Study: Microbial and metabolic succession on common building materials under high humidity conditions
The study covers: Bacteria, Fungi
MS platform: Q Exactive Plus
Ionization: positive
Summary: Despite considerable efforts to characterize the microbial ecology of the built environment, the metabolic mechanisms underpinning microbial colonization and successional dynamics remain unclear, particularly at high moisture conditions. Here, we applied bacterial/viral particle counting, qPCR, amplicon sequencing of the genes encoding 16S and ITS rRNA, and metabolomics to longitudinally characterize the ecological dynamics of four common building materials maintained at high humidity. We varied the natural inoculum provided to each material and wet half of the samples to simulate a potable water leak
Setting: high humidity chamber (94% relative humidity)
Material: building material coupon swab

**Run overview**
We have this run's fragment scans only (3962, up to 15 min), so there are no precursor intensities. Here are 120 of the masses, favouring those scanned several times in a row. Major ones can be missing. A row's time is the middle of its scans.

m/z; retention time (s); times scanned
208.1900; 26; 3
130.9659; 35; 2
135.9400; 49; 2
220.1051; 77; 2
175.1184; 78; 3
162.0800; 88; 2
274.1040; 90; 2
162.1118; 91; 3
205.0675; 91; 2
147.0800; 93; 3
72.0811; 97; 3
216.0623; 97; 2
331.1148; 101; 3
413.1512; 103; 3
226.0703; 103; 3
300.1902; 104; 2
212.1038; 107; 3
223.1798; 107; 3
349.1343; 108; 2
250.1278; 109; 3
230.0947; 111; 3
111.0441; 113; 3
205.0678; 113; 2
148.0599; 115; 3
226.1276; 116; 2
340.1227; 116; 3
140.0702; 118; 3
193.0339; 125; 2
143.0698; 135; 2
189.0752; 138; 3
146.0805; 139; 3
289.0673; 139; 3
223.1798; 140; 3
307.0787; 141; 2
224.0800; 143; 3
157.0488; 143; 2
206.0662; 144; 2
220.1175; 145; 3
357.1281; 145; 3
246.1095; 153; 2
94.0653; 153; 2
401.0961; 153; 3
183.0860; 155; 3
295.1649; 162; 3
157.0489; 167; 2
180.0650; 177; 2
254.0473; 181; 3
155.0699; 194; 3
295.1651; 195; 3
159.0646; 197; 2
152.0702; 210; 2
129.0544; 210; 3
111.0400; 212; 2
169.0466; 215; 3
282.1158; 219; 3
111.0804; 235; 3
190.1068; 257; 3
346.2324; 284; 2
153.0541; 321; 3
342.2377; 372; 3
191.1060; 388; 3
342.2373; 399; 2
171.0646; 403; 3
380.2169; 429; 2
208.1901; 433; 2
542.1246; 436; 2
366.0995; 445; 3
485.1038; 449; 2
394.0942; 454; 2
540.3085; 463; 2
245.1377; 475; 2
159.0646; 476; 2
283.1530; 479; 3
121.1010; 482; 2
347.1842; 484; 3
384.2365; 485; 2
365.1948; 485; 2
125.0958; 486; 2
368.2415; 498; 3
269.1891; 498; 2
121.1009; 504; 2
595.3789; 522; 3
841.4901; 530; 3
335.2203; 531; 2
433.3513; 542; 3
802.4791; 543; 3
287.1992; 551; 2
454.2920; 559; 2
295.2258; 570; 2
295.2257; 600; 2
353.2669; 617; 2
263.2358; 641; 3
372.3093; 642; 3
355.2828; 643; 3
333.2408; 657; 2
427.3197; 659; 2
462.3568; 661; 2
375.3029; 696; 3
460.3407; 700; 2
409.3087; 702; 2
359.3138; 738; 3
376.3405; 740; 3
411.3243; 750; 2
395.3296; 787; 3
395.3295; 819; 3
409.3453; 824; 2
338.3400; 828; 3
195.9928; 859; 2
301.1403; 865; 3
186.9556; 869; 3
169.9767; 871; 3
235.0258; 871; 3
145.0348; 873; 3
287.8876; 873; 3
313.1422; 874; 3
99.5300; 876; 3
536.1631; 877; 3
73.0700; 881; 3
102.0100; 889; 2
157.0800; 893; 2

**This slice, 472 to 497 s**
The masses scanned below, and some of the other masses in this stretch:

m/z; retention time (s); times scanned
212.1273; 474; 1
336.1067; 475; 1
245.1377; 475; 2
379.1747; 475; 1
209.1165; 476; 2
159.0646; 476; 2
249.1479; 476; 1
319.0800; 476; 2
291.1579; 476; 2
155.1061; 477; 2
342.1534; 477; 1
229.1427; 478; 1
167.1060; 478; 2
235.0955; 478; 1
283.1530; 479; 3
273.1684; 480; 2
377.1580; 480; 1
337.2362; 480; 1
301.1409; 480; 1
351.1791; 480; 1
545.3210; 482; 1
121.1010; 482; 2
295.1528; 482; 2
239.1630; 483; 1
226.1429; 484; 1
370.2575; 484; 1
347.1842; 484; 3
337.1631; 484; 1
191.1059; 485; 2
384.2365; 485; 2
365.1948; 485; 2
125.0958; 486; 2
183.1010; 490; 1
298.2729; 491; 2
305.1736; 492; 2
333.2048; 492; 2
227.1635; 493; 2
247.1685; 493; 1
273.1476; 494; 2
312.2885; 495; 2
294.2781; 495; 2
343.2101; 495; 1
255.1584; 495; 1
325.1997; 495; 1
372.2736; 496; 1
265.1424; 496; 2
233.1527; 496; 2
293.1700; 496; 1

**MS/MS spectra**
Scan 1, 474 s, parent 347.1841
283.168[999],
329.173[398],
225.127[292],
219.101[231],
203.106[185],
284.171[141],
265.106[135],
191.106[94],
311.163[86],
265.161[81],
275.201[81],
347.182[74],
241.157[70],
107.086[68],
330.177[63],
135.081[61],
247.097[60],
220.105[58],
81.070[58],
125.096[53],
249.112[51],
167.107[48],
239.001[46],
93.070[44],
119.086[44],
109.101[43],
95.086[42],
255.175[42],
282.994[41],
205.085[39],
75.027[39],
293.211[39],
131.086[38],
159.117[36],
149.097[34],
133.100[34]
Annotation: Composition C20H27O5+; not identified further.
Assigned peaks: 347.182: C20H27O5+ (precursor); 329.173: C20H25O4+; 311.163: C20H23O3+; 283.168: C19H23O2+; 275.201: C18H27O2+; 265.106: C14H17O5+; 255.175: C18H23O+; 249.112: C14H17O4+; 247.097: C14H15O4+; 225.127: C16H17O+; 219.101: C13H15O3+; 203.106: C13H15O2+; 191.106: C12H15O2+; 167.107: C10H15O2+; 135.081: C9H11O+; 125.096: C8H13O+; 119.086: C9H11+; 109.101: C8H13+; 107.086: C8H11+; 95.086: C7H11+; 93.070: C7H9+; 81.070: C6H9+

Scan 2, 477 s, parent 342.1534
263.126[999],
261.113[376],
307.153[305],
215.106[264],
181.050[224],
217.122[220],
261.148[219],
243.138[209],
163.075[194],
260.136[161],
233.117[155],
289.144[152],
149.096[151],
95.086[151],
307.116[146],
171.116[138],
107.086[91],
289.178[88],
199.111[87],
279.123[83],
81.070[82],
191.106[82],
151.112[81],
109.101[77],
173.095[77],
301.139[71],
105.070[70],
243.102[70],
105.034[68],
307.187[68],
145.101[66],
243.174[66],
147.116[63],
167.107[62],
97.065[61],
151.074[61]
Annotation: Ion C16H24NO7+, likely [M+NH4]+ of C16H20O7; structure open.
Assigned peaks: 307.116: C16H19O6+; 279.123: C15H19O5+; 263.126: C15H19O4+; 261.113: C15H17O4+; 243.102: C15H15O3+; 233.117: C14H17O3+; 217.122: C14H17O2+; 215.106: C14H15O2+; 199.111: C14H15O+; 191.106: C12H15O2+; 181.050: C9H9O4+; 173.095: C12H13O+; 171.116: C13H15+; 167.107: C10H15O2+; 163.075: C10H11O2+; 151.112: C10H15O+; 149.096: C10H13O+; 147.116: C11H15+; 145.101: C11H13+; 109.101: C8H13+; 107.086: C8H11+; 105.070: C8H9+; 105.034: C7H5O+; 97.065: C6H9O+; 95.086: C7H11+; 81.070: C6H9+

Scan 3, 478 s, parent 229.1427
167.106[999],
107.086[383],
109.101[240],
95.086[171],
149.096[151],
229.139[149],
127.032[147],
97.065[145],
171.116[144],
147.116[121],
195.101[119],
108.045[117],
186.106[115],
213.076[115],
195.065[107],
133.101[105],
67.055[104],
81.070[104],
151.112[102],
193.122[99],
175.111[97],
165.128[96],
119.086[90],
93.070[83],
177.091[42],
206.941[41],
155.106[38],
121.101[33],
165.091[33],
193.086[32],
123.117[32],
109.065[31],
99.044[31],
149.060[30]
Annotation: Ion C12H21O4+, likely [M+H]+ of C12H20O4; structure open.
Assigned peaks: 195.101: C11H15O3+; 193.122: C12H17O2+; 177.091: C11H13O2+; 175.111: C12H15O+; 167.106: C10H15O2+; 165.128: C11H17O+; 151.112: C10H15O+; 149.096: C10H13O+; 147.116: C11H15+; 133.101: C10H13+; 119.086: C9H11+; 109.101: C8H13+; 107.086: C8H11+; 97.065: C6H9O+; 95.086: C7H11+; 93.070: C7H9+; 81.070: C6H9+; 67.055: C5H7+

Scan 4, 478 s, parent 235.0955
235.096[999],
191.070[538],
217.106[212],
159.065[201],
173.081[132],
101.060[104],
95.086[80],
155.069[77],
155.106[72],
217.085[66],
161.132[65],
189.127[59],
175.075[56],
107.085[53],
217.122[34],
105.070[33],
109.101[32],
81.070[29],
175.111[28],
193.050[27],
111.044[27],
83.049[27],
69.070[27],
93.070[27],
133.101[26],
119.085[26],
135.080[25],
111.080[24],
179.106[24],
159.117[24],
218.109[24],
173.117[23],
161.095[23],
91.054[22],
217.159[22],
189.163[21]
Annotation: Ion C13H15O4+, likely [M+H]+ of C13H14O4; structure open.
Chance of each structure for C13H14O4 [M+H]+: 7-hydroxy-2-[(2S)-2-hydroxypropyl]-5-methylchromen-4-one, Cc1cc(O)cc2oc(CC(C)O)cc(=O)c12, p=13%; 5-Hydroxy-2-(2-hydroxypropyl)-7-methyl-4H-chromen-4-one, Cc1cc(O)c2c(=O)cc(CC(C)O)oc2c1, p=3%; other, p=84%
Assigned peaks: 235.096: C13H15O4+ (precursor); 217.085: C13H13O3+; 193.050: C10H9O4+; 191.070: C11H11O3+; 179.106: C11H15O2+; 175.075: C11H11O2+; 161.095: C11H13O+; 159.065: C7H11O4+; 155.069: C8H11O3+; 135.080: C9H11O+; 133.101: C10H13+; 119.085: C9H11+; 111.080: C7H11O+; 111.044: C6H7O2+; 107.085: C8H11+; 105.070: C8H9+; 101.060: C5H9O2+; 95.086: C7H11+; 93.070: C7H9+; 91.054: C7H7+; 83.049: C5H7O+; 81.070: C6H9+; 69.070: C5H9+

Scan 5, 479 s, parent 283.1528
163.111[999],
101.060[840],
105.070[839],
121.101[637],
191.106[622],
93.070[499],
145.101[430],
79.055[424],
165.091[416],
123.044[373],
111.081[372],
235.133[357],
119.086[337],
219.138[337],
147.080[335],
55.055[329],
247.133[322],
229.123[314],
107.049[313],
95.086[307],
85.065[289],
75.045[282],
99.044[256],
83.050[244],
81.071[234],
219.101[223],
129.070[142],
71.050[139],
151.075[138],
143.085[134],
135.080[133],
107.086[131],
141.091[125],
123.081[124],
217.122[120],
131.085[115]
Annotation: Ion C15H23O5+, likely [M+H]+ of C15H22O5; structure open.
Chance of each structure for C15H22O5 [M+H]+: artemisinin, CC1CCC2C(C)C(=O)OC3OC4(C)CCC1C32OO4, p=11%; other, p=89%
Assigned peaks: 247.133: C15H19O3+; 235.133: C14H19O3+; 229.123: C15H17O2+; 219.138: C14H19O2+; 219.101: C13H15O3+; 217.122: C14H17O2+; 191.106: C12H15O2+; 165.091: C10H13O2+; 163.111: C11H15O+; 151.075: C9H11O2+; 147.080: C10H11O+; 145.101: C11H13+; 143.085: C11H11+; 141.091: C8H13O2+; 135.080: C9H11O+; 131.085: C10H11+; 129.070: C10H9+; 123.081: C8H11O+; 123.044: C7H7O2+; 121.101: C9H13+; 119.086: C9H11+; 111.081: C7H11O+; 107.086: C8H11+; 107.049: C7H7O+; 105.070: C8H9+; 101.060: C5H9O2+; 99.044: C5H7O2+; 95.086: C7H11+; 93.070: C7H9+; 85.065: C5H9O+; 83.050: C5H7O+; 81.071: C6H9+; 79.055: C6H7+; 75.045: C3H7O2+; 71.050: C4H7O+; 55.055: C4H7+

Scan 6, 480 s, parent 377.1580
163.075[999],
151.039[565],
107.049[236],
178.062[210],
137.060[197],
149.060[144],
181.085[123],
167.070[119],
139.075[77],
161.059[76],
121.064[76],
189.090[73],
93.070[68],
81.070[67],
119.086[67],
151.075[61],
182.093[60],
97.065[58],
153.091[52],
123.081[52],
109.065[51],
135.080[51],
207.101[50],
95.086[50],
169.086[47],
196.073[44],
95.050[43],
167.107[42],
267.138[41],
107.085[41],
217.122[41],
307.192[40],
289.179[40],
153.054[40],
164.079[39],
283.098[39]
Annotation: Ion C20H25O7+, likely [M+H]+ of C20H24O7; structure open.
Chance of each structure for C20H24O7 [M+H]+: COc1cc(C(=O)C(CO)Oc2ccc(CCCO)cc2OC)ccc1O (in silico), p=14%; other, p=86%
Assigned peaks: 267.138: C18H19O2+; 217.122: C14H17O2+; 207.101: C12H15O3+; 189.090: C12H13O2+; 181.085: C10H13O3+; 178.062: C10H10O3+•; 169.086: C9H13O3+; 167.107: C10H15O2+; 167.070: C9H11O3+; 163.075: C10H11O2+; 161.059: C10H9O2+; 153.091: C9H13O2+; 151.075: C9H11O2+; 151.039: C8H7O3+; 149.060: C9H9O2+; 139.075: C8H11O2+; 137.060: C8H9O2+; 135.080: C9H11O+; 123.081: C8H11O+; 121.064: C8H9O+; 119.086: C9H11+; 109.065: C7H9O+; 107.085: C8H11+; 107.049: C7H7O+; 97.065: C6H9O+; 95.086: C7H11+; 95.050: C6H7O+; 93.070: C7H9+; 81.070: C6H9+

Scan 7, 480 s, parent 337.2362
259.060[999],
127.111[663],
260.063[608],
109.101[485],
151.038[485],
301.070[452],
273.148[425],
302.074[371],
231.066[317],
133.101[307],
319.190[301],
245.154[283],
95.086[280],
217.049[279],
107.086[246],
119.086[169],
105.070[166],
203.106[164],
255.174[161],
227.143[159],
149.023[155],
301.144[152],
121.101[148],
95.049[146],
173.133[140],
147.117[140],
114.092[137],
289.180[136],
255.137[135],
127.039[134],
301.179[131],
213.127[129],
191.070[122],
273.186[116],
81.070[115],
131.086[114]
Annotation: Composition C20H33O4+; not identified further.

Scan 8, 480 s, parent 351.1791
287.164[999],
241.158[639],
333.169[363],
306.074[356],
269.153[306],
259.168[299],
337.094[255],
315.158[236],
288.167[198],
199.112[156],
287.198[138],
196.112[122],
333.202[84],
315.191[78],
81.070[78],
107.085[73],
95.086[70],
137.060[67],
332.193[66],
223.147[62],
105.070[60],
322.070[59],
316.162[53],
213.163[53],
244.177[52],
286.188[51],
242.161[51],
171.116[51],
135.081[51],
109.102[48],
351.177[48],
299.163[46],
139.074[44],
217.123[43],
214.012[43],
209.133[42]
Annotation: Ion C19H27O6+, likely [M+H]+ of C19H26O6; structure open.
Assigned peaks: 351.177: C19H27O6+ (precursor); 333.169: C19H25O5+; 315.158: C19H23O4+; 287.164: C18H23O3+; 269.153: C18H21O2+; 259.168: C17H23O2+; 241.158: C17H21O+; 223.147: C17H19+; 217.123: C14H17O2+; 213.163: C16H21+; 199.112: C14H15O+; 171.116: C13H15+; 137.060: C8H9O2+; 135.081: C9H11O+; 109.102: C8H13+; 107.085: C8H11+; 105.070: C8H9+; 95.086: C7H11+; 81.070: C6H9+

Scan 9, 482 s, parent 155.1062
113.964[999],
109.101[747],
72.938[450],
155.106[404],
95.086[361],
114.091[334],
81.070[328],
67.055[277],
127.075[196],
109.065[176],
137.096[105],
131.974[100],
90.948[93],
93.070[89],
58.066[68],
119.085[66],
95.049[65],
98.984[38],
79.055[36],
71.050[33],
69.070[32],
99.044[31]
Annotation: Ion C9H15O2+, likely [M+H]+ of C9H14O2; structure open.
Assigned peaks: 155.106: C9H15O2+ (precursor); 137.096: C9H13O+; 127.075: C7H11O2+; 119.085: C9H11+; 109.101: C8H13+; 109.065: C7H9O+; 95.086: C7H11+; 95.049: C6H7O+; 93.070: C7H9+; 81.070: C6H9+; 67.055: C5H7+

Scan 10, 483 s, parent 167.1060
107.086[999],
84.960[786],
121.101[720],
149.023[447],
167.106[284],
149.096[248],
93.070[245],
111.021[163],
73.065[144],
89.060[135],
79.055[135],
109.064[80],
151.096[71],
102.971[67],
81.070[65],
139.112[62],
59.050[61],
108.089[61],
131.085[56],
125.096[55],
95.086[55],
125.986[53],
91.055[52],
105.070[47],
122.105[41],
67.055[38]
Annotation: Ion C10H15O2+, likely [M+H]+ of C10H14O2; structure open.
Chance of each structure for C10H14O2 [M+H]+: C=C(C)C1CC(=O)C2(C)OC2C1, p=35%; Nepetalactone, CC1=COC(=O)C2C(C)CCC12, p=11%; Wine lactone, CC1=CC2OC(=O)C(C)C2CC1, p=7%; other, p=47%
Assigned peaks: 167.106: C10H15O2+ (precursor); 149.096: C10H13O+; 139.112: C9H15O+; 131.085: C10H11+; 125.096: C8H13O+; 121.101: C9H13+; 109.064: C7H9O+; 107.086: C8H11+; 105.070: C8H9+; 95.086: C7H11+; 93.070: C7H9+; 91.055: C7H7+; 81.070: C6H9+; 79.055: C6H7+; 73.065: C4H9O+; 59.050: C3H7O+

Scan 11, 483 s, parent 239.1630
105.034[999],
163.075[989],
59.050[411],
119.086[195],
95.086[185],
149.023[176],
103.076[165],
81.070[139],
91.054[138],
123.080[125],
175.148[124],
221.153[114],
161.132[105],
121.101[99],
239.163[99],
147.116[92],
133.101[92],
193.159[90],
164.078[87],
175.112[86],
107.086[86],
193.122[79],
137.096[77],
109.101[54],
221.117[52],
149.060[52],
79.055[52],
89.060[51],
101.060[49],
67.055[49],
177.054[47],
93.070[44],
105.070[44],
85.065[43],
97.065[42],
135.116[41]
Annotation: Composition C14H23O3+; not identified further.
Assigned peaks: 239.163: C14H23O3+ (precursor); 221.153: C14H21O2+; 193.159: C13H21O+; 193.122: C12H17O2+; 175.148: C13H19+; 175.112: C12H15O+; 161.132: C12H17+; 147.116: C11H15+; 137.096: C9H13O+; 135.116: C10H15+; 133.101: C10H13+; 123.080: C8H11O+; 121.101: C9H13+; 119.086: C9H11+; 109.101: C8H13+; 107.086: C8H11+; 105.070: C8H9+; 105.034: C7H5O+; 103.076: C5H11O2+; 101.060: C5H9O2+; 97.065: C6H9O+; 95.086: C7H11+; 93.070: C7H9+; 91.054: C7H7+; 85.065: C5H9O+; 81.070: C6H9+; 79.055: C6H7+; 67.055: C5H7+; 59.050: C3H7O+

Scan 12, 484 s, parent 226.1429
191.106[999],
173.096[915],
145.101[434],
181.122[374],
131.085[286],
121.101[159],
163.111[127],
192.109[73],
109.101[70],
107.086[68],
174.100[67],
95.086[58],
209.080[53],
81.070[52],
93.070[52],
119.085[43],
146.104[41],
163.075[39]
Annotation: Ion C12H20NO3+, likely [M+NH4]+ of C12H16O3; structure open.
Assigned peaks: 191.106: C12H15O2+; 181.122: C11H17O2+; 173.096: C12H13O+; 163.111: C11H15O+; 145.101: C11H13+; 131.085: C10H11+; 121.101: C9H13+; 119.085: C9H11+; 109.101: C8H13+; 107.086: C8H11+; 95.086: C7H11+; 93.070: C7H9+; 81.070: C6H9+

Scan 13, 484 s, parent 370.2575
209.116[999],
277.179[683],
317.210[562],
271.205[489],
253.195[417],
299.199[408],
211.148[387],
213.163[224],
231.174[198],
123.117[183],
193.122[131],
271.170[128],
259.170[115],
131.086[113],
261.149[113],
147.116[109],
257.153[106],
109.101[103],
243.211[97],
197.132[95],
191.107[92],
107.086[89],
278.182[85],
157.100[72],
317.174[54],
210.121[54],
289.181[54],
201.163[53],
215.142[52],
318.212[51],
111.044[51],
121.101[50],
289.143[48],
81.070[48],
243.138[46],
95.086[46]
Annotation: Ion C20H36NO5+, likely [M+NH4]+ of C20H32O5; structure open.
Assigned peaks: 317.210: C20H29O3+; 289.181: C18H25O3+; 277.179: C17H25O3+; 271.205: C19H27O+; 271.170: C18H23O2+; 259.170: C17H23O2+; 257.153: C17H21O2+; 253.195: C19H25+; 243.211: C18H27+; 209.116: C12H17O3+; 201.163: C15H21+; 197.132: C15H17+; 193.122: C12H17O2+; 191.107: C12H15O2+; 157.100: C12H13+; 147.116: C11H15+; 131.086: C10H11+; 123.117: C9H15+; 121.101: C9H13+; 111.044: C6H7O2+; 109.101: C8H13+; 107.086: C8H11+; 95.086: C7H11+; 81.070: C6H9+

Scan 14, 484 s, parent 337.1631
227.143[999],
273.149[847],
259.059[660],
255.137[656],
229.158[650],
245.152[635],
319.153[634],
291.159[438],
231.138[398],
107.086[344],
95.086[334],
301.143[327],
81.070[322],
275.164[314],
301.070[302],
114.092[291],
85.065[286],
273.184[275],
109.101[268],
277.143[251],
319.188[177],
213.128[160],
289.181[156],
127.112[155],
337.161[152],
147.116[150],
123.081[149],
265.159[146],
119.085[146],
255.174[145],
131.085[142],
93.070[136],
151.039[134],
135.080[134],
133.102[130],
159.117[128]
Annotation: Ion C18H25O6+, likely [M+H]+ of C18H24O6; structure open.
Assigned peaks: 337.161: C18H25O6+ (precursor); 319.153: C18H23O5+; 301.143: C18H21O4+; 291.159: C17H23O4+; 277.143: C16H21O4+; 275.164: C17H23O3+; 273.149: C17H21O3+; 255.137: C17H19O2+; 231.138: C15H19O2+; 229.158: C16H21O+; 227.143: C16H19O+; 213.128: C15H17O+; 159.117: C12H15+; 151.039: C8H7O3+; 147.116: C11H15+; 135.080: C9H11O+; 133.102: C10H13+; 131.085: C10H11+; 127.112: C8H15O+; 123.081: C8H11O+; 119.085: C9H11+; 109.101: C8H13+; 107.086: C8H11+; 95.086: C7H11+; 93.070: C7H9+; 85.065: C5H9O+; 81.070: C6H9+

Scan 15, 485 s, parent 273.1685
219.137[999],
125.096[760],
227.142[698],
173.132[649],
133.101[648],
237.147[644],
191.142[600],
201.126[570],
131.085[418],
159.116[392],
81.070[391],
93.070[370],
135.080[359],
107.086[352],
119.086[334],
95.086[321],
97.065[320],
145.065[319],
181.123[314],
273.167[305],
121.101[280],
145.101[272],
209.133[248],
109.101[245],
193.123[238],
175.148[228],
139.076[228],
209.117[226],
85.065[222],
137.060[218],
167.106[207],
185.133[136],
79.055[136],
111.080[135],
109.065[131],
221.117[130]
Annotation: Ion C14H25O5+, likely [M+H]+ of C14H24O5; structure open.
Assigned peaks: 273.167: C14H25O5+ (precursor); 221.117: C13H17O3+; 219.137: C14H19O2+; 209.117: C12H17O3+; 201.126: C14H17O+; 193.123: C12H17O2+; 191.142: C13H19O+; 181.123: C11H17O2+; 175.148: C13H19+; 173.132: C13H17+; 167.106: C10H15O2+; 159.116: C12H15+; 145.101: C11H13+; 145.065: C10H9O+; 139.076: C8H11O2+; 137.060: C8H9O2+; 135.080: C9H11O+; 133.101: C10H13+; 131.085: C10H11+; 125.096: C8H13O+; 121.101: C9H13+; 119.086: C9H11+; 111.080: C7H11O+; 109.101: C8H13+; 109.065: C7H9O+; 107.086: C8H11+; 97.065: C6H9O+; 95.086: C7H11+; 93.070: C7H9+; 85.065: C5H9O+; 81.070: C6H9+; 79.055: C6H7+

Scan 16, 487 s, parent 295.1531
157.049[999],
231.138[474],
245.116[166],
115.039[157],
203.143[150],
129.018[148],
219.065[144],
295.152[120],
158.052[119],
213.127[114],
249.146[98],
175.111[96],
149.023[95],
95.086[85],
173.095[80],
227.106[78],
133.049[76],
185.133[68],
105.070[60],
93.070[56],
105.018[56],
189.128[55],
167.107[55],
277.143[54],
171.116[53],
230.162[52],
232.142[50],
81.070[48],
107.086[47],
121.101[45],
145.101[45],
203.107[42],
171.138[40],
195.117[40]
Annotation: Ion C16H23O5+, likely [M+H]+ of C16H22O5; structure open.
Assigned peaks: 295.152: C16H23O5+ (precursor); 277.143: C16H21O4+; 245.116: C15H17O3+; 231.138: C15H19O2+; 227.106: C15H15O2+; 213.127: C15H17O+; 203.143: C14H19O+; 203.107: C13H15O2+; 189.128: C13H17O+; 185.133: C14H17+; 175.111: C12H15O+; 173.095: C12H13O+; 171.116: C13H15+; 167.107: C10H15O2+; 157.049: C7H9O4+; 149.023: C8H5O3+; 145.101: C11H13+; 133.049: C5H9O4+; 129.018: C5H5O4+; 121.101: C9H13+; 115.039: C5H7O3+; 107.086: C8H11+; 105.070: C8H9+; 105.018: C3H5O4+; 95.086: C7H11+; 93.070: C7H9+; 81.070: C6H9+

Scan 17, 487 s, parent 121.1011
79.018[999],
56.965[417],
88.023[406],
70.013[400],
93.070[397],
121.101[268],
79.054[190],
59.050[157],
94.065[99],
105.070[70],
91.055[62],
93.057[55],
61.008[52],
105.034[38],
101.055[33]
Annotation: Composition C9H13+; not identified further. A better scan would help confirm this. Some main peaks are unassigned, so the spectrum may be mixed.

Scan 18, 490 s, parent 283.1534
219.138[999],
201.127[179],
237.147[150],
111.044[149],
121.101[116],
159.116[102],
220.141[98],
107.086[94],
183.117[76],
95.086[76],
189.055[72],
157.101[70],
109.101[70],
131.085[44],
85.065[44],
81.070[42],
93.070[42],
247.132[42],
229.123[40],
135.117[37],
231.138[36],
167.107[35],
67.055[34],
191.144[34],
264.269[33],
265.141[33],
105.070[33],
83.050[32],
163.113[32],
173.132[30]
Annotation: Ion C15H23O5+, likely [M+H]+ of C15H22O5; structure open.
Assigned peaks: 247.132: C15H19O3+; 219.138: C14H19O2+; 201.127: C14H17O+; 183.117: C14H15+; 159.116: C12H15+; 157.101: C12H13+; 131.085: C10H11+; 121.101: C9H13+; 111.044: C6H7O2+; 109.101: C8H13+; 107.086: C8H11+; 95.086: C7H11+; 93.070: C7H9+; 85.065: C5H9O+; 81.070: C6H9+

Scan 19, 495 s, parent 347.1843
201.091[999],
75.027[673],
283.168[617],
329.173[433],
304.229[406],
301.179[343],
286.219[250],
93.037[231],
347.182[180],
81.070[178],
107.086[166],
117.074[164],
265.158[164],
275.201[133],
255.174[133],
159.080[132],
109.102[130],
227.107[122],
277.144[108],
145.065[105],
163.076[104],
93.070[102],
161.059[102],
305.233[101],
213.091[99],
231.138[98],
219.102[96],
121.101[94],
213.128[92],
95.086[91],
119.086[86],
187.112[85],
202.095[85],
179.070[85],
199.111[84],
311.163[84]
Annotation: Ion C20H27O5+, likely [M+H]+ of C20H26O5; structure open. Likely class: Prenol lipids.
Chance of each structure for C20H26O5 [M+H]+: CC(O)(CO)c1ccc2c(c1)C(=O)CC1C(C)(C(=O)O)CCCC21C, p=10%; other, p=90%
Assigned peaks: 347.182: C20H27O5+ (precursor); 311.163: C20H23O3+; 301.179: C19H25O3+; 283.168: C19H23O2+; 277.144: C16H21O4+; 275.201: C18H27O2+; 265.158: C19H21O+; 255.174: C18H23O+; 231.138: C15H19O2+; 227.107: C15H15O2+; 219.102: C13H15O3+; 213.128: C15H17O+; 213.091: C14H13O2+; 201.091: C13H13O2+; 199.111: C14H15O+; 187.112: C13H15O+; 179.070: C10H11O3+; 163.076: C10H11O2+; 161.059: C10H9O2+; 159.080: C11H11O+; 145.065: C10H9O+; 121.101: C9H13+; 119.086: C9H11+; 109.102: C8H13+; 107.086: C8H11+; 95.086: C7H11+; 93.070: C7H9+; 81.070: C6H9+

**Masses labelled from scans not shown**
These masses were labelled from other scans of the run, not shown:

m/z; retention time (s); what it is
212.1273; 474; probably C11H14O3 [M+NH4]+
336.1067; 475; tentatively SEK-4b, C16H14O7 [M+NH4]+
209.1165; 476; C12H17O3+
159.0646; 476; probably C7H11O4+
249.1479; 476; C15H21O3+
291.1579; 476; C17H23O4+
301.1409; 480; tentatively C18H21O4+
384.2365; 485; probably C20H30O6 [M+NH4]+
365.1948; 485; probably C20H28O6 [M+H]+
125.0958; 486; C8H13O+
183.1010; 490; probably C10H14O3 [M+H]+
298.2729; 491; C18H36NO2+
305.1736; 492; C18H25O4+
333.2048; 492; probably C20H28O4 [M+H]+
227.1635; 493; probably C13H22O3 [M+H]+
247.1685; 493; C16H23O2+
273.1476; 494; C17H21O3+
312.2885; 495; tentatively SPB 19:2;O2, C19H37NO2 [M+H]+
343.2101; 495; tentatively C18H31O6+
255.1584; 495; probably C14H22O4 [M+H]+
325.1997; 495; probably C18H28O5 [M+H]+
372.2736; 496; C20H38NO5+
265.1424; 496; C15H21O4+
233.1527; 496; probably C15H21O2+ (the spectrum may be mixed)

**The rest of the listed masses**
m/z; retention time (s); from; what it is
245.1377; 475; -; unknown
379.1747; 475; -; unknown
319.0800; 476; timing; probably [M+H]+ of the molecule that gives 336.1067 (tentatively SEK-4b)
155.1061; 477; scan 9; probably C9H14O2 [M+H]+
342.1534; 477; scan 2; probably C16H20O7 [M+NH4]+
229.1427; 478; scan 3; probably C12H20O4 [M+H]+
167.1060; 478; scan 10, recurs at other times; probably C10H14O2 [M+H]+ (perhaps background, or a peak's tail)
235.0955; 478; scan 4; probably C13H14O4 [M+H]+
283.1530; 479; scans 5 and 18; probably C15H22O5 [M+H]+
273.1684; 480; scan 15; probably C14H24O5 [M+H]+
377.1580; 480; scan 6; probably C20H24O7 [M+H]+
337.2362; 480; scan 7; probably C20H33O4+
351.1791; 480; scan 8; probably C19H26O6 [M+H]+
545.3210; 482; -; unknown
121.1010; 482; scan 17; probably C9H13+ (the spectrum may be mixed)
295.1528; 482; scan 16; probably C16H22O5 [M+H]+
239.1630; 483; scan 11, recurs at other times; C14H23O3+ (perhaps background, or a peak's tail)
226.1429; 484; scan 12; probably C12H16O3 [M+NH4]+
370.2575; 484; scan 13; probably C20H32O5 [M+NH4]+
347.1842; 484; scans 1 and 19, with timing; probably [M+H-H2O]+ of the molecule that gives 365.1948 (C20H28O6)
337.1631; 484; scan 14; probably C18H24O6 [M+H]+
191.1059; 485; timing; probably [M+H-H2O]+ of the molecule that gives 226.1429 (C12H16O3)
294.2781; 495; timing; probably [M+H-H2O]+ of the molecule that gives 312.2885 (tentatively SPB 19:2;O2)
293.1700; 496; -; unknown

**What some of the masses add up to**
- At 475 s, 2 masses probably come from one molecule, tentatively SEK-4b (C16H14O7): 336.1067 [M+NH4]+ and 319.0800 [M+H]+.
- At 484 s, 2 masses probably come from one molecule, C12H16O3: 226.1429 [M+NH4]+ and 191.1059 [M+H-H2O]+.
- At 485 s, 2 masses probably come from one molecule, C20H28O6: 365.1948 [M+H]+ and 347.1842 [M+H-H2O]+.
- At 495 s, 2 masses probably come from one molecule, tentatively SPB 19:2;O2 (C19H37NO2): 312.2885 [M+H]+ and 294.2781 [M+H-H2O]+.